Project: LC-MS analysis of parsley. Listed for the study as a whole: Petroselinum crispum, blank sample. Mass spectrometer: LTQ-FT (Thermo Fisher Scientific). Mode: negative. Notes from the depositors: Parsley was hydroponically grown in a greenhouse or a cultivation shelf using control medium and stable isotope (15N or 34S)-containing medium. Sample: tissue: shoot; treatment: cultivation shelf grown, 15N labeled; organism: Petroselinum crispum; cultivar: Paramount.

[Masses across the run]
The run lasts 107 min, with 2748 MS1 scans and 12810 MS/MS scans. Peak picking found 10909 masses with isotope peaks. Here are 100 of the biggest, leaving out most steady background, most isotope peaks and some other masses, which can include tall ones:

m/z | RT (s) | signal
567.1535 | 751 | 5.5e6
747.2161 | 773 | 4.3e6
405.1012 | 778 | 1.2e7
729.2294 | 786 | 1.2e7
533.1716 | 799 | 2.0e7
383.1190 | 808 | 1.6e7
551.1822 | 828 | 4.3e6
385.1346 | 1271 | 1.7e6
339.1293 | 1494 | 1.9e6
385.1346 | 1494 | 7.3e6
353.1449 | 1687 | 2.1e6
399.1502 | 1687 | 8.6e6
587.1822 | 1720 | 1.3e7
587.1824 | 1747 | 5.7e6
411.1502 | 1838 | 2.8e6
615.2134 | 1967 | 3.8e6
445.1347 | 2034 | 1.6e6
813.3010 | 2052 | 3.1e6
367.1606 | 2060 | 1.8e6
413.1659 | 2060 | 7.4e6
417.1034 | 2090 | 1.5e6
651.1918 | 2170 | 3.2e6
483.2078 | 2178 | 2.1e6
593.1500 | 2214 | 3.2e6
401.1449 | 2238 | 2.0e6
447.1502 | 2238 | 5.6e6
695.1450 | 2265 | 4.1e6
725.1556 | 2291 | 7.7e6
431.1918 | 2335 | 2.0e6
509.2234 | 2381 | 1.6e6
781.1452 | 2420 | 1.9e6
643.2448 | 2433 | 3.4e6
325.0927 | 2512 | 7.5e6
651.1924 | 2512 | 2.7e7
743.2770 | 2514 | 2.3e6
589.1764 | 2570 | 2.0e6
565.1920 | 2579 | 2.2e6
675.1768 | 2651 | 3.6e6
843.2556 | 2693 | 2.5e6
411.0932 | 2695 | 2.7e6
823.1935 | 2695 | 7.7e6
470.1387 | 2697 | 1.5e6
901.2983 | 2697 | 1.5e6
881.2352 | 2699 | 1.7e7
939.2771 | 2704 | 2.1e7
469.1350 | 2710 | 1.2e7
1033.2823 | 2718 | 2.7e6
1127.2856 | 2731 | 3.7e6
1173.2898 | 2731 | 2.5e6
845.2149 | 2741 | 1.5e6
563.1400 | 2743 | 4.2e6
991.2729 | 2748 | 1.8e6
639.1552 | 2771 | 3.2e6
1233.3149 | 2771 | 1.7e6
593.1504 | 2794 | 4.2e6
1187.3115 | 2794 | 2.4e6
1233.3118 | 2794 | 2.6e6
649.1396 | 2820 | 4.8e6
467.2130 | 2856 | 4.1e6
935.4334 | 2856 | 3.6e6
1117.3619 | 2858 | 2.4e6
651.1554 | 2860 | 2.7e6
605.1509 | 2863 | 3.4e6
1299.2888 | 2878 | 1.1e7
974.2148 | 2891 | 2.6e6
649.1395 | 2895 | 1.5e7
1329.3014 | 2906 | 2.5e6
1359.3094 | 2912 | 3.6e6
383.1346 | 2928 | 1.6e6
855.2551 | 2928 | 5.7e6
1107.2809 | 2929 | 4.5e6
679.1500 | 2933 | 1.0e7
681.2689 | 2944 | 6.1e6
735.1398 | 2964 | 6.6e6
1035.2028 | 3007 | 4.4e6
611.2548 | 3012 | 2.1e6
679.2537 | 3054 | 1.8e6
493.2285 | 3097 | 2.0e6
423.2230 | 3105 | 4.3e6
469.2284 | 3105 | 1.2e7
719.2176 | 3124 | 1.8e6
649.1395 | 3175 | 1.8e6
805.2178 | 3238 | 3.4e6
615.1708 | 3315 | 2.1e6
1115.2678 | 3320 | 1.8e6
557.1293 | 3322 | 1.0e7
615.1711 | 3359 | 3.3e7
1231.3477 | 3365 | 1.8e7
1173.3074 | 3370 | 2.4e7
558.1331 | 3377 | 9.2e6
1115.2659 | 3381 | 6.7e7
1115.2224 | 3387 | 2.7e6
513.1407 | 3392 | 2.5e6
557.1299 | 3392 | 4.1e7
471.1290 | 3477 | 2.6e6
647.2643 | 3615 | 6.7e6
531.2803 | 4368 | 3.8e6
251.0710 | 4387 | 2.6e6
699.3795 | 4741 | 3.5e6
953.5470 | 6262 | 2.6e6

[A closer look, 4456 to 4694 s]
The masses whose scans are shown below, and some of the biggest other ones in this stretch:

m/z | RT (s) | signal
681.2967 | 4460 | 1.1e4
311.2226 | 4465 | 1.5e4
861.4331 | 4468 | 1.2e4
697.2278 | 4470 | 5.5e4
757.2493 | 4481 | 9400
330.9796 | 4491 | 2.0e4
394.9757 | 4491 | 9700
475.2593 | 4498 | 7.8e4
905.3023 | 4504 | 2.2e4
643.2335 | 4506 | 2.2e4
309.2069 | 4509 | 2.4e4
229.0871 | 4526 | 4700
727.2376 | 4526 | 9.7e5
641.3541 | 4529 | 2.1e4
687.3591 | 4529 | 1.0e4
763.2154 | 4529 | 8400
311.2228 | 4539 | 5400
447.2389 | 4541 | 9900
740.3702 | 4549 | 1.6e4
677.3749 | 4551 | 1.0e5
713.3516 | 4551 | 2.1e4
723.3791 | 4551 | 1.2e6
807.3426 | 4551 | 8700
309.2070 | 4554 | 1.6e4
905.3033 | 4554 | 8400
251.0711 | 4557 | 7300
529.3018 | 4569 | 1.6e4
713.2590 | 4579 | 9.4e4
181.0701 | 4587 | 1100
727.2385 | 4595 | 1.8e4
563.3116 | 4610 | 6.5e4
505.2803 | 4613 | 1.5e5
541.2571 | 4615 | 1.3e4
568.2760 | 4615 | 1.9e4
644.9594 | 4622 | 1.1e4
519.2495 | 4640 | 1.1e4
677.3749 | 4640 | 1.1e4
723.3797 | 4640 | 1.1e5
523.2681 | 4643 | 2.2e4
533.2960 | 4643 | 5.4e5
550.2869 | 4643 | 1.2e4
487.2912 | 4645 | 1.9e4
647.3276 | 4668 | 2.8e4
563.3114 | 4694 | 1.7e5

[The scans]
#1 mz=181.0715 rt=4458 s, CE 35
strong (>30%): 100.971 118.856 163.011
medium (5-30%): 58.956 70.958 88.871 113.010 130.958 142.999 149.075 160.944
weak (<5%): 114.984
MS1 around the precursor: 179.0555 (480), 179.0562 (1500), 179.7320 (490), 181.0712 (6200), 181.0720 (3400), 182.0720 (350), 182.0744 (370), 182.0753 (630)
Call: Ion formula probably C6H13O6-. This scan alone may not settle the call. Much of the strong signal is not assigned to this ion.

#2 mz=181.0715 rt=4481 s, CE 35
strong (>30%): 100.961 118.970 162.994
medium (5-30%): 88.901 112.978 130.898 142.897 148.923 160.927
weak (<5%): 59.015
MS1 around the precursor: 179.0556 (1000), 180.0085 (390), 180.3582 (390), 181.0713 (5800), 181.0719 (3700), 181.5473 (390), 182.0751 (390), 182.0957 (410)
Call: Ion formula probably C6H13O6-. Much of the strong signal is not assigned to this ion.

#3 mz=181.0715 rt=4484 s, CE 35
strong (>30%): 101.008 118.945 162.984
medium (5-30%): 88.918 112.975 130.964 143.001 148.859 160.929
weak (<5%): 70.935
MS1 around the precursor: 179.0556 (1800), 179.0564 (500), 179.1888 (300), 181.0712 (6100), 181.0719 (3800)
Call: Ion formula probably C6H13O6-. This scan alone may not settle the call. Much of the strong signal is not assigned to this ion.

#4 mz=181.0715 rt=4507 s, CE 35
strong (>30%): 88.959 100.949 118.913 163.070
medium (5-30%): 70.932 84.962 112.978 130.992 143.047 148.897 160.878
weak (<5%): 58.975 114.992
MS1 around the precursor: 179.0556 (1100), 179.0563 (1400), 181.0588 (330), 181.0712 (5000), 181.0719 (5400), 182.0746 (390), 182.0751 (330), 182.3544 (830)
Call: Ion formula probably C6H13O6-. This scan alone may not settle the call. Much of the strong signal is not assigned to this ion. The spectrum may be mixed.

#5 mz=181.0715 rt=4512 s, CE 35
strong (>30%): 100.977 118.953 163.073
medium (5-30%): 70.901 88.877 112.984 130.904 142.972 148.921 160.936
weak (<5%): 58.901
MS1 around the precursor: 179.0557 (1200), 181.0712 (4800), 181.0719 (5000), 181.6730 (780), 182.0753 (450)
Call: Ion formula probably C6H13O6-. Much of the strong signal is not assigned to this ion. The spectrum may be mixed.

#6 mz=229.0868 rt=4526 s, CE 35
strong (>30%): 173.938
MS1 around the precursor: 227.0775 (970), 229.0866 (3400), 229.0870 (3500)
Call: Ion formula C14H13O3-; adduct and structure open. This scan alone may not settle the call. Much of the strong signal is not assigned to this ion.

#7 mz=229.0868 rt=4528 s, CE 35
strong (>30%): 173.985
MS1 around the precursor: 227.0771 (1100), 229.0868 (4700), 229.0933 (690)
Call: Ion formula C14H13O3-; adduct and structure open. This scan alone may not settle the call. Much of the strong signal is not assigned to this ion.

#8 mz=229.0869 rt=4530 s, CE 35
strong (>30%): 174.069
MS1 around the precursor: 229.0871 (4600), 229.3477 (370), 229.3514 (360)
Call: Ion formula C14H13O3-; adduct and structure open. Confidence 0.97.
Fragment ions: 174.069 C11H10O2-•

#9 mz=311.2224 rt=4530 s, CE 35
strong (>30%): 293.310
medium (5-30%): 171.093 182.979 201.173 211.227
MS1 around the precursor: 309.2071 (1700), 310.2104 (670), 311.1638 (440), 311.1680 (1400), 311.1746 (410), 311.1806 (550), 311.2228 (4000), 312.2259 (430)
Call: Ion formula probably C18H31O4-. Much of the strong signal is not assigned to this ion.

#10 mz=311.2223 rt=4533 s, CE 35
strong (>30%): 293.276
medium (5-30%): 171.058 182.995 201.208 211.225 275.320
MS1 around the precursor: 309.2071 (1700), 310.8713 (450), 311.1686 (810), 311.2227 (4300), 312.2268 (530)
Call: Ion formula probably C18H31O4-. Much of the strong signal is not assigned to this ion.

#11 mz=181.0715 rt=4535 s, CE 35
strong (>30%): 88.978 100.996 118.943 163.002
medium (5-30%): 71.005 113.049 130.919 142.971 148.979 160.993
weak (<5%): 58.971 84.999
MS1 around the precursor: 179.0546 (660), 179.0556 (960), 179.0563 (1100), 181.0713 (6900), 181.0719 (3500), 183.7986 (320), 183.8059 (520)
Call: Ion formula probably C6H13O6-. This scan alone may not settle the call. Much of the strong signal is not assigned to this ion.

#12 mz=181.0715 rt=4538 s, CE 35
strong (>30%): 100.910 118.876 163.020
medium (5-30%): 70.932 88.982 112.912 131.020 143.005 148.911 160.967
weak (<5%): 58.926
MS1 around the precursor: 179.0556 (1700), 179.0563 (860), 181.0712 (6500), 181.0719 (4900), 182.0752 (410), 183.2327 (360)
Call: Ion formula probably C6H13O6-. Much of the strong signal is not assigned to this ion.

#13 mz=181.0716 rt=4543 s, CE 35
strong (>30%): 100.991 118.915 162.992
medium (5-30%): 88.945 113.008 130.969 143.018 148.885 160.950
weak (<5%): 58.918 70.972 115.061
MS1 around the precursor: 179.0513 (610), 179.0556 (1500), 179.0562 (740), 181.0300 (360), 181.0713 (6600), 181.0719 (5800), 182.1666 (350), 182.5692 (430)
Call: Ion formula probably C6H13O6-. Much of the strong signal is not assigned to this ion.

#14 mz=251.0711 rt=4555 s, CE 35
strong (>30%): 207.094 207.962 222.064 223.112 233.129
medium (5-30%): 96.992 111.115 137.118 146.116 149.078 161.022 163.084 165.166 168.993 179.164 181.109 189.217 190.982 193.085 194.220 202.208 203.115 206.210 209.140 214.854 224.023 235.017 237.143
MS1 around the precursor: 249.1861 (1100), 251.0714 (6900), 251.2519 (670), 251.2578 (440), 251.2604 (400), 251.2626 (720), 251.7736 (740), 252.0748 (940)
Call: Ion formula C16H11O3-; adduct and structure open. This scan alone may not settle the call.

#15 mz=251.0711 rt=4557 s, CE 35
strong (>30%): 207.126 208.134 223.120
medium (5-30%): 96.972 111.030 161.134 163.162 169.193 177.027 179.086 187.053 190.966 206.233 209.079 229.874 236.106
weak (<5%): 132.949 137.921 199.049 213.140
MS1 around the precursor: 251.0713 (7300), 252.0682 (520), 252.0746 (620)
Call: Ion formula C16H11O3-; adduct and structure open. This scan alone may not settle the call.

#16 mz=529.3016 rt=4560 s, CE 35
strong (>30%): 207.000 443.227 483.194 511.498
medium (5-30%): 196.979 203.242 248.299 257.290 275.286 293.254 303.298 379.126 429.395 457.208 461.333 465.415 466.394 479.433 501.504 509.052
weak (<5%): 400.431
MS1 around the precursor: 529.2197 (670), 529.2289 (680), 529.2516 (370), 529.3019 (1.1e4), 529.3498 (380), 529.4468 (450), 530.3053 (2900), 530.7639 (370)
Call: Ion formula probably C27H45O10-. Much of the strong signal is not assigned to this ion.

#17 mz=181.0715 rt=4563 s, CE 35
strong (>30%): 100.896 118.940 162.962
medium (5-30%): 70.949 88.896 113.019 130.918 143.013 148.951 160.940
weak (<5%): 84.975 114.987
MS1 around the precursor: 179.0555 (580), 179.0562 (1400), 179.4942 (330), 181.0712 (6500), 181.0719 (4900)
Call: Ion formula probably C6H13O6-. This scan alone may not settle the call. Much of the strong signal is not assigned to this ion.

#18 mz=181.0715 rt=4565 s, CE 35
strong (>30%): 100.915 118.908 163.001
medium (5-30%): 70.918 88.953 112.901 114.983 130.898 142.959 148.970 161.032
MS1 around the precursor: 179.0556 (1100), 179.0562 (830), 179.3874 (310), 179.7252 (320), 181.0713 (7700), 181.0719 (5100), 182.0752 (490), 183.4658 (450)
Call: Ion formula probably C6H13O6-. Much of the strong signal is not assigned to this ion.

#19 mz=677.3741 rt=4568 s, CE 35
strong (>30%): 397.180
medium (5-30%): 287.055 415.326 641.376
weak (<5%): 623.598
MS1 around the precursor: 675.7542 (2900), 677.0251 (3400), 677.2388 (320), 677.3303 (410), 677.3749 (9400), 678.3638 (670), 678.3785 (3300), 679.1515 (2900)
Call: Formula only (level 4): C36H48F2N8O3, [M-H]-.

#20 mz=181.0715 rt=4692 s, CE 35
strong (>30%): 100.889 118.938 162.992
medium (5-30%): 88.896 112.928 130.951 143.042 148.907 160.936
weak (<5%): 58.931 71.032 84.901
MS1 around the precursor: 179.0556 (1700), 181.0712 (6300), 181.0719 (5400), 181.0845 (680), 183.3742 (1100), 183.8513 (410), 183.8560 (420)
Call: Ion formula probably C6H13O6-. Much of the strong signal is not assigned to this ion. The spectrum may be mixed.

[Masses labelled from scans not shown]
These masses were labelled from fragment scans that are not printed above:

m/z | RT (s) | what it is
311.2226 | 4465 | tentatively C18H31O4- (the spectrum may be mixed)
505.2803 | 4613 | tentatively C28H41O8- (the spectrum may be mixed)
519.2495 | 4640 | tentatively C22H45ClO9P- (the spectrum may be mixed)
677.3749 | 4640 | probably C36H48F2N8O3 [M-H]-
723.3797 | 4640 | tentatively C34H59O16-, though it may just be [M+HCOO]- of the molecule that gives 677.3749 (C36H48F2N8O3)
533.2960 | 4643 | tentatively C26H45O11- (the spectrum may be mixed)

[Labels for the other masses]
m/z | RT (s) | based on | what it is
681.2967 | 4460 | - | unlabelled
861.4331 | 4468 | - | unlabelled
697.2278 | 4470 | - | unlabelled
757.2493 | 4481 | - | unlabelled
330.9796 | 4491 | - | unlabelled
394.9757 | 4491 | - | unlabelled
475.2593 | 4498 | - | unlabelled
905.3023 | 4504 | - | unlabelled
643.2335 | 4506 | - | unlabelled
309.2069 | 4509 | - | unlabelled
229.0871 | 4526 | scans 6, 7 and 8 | probably C14H13O3- (the spectrum may be mixed)
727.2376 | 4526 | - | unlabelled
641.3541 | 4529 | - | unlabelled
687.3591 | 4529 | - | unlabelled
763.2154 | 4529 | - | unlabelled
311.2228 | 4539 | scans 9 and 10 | tentatively C18H31O4- (the spectrum may be mixed)
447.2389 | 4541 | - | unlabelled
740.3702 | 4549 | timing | probably [M+NO3]- of the molecule that gives 677.3749 (C36H48F2N8O3)
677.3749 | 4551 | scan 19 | probably C36H48F2N8O3 [M-H]-
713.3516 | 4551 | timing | probably [M+Cl]- of the molecule that gives 677.3749 (C36H48F2N8O3)
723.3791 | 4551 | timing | probably [M+HCOO]- of the molecule that gives 677.3749 (C36H48F2N8O3)
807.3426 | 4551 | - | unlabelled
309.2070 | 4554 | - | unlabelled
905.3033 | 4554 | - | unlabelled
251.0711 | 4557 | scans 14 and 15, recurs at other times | probably C16H11O3- (perhaps background, or a peak's tail)
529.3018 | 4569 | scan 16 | tentatively C27H45O10- (the spectrum may be mixed)
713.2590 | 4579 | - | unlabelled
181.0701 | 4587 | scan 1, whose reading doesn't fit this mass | unlabelled
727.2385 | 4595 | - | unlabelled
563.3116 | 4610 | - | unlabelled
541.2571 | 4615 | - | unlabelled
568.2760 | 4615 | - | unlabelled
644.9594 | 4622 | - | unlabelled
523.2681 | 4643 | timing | probably [M+Cl]- of the molecule that gives 533.2960 (tentatively C25H44O9)
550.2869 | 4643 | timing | probably [M+NO3]- of the molecule that gives 533.2960 (tentatively C25H44O9)
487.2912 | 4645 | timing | probably [M-H]- of the molecule that gives 533.2960 (tentatively C25H44O9)
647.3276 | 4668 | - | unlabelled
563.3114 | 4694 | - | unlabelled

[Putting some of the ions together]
- At 4551 s, 4 masses probably come from one molecule, C36H48F2N8O3: 677.3749 [M-H]-, 723.3791 [M+HCOO]-, 713.3516 [M+Cl]- and 740.3702 [M+NO3]-.
- At 4643 s, 4 masses probably come from one molecule, C25H44O9: 533.2960 [M+HCOO]-, 487.2912 [M-H]-, 523.2681 [M+Cl]- and 550.2869 [M+NO3]-.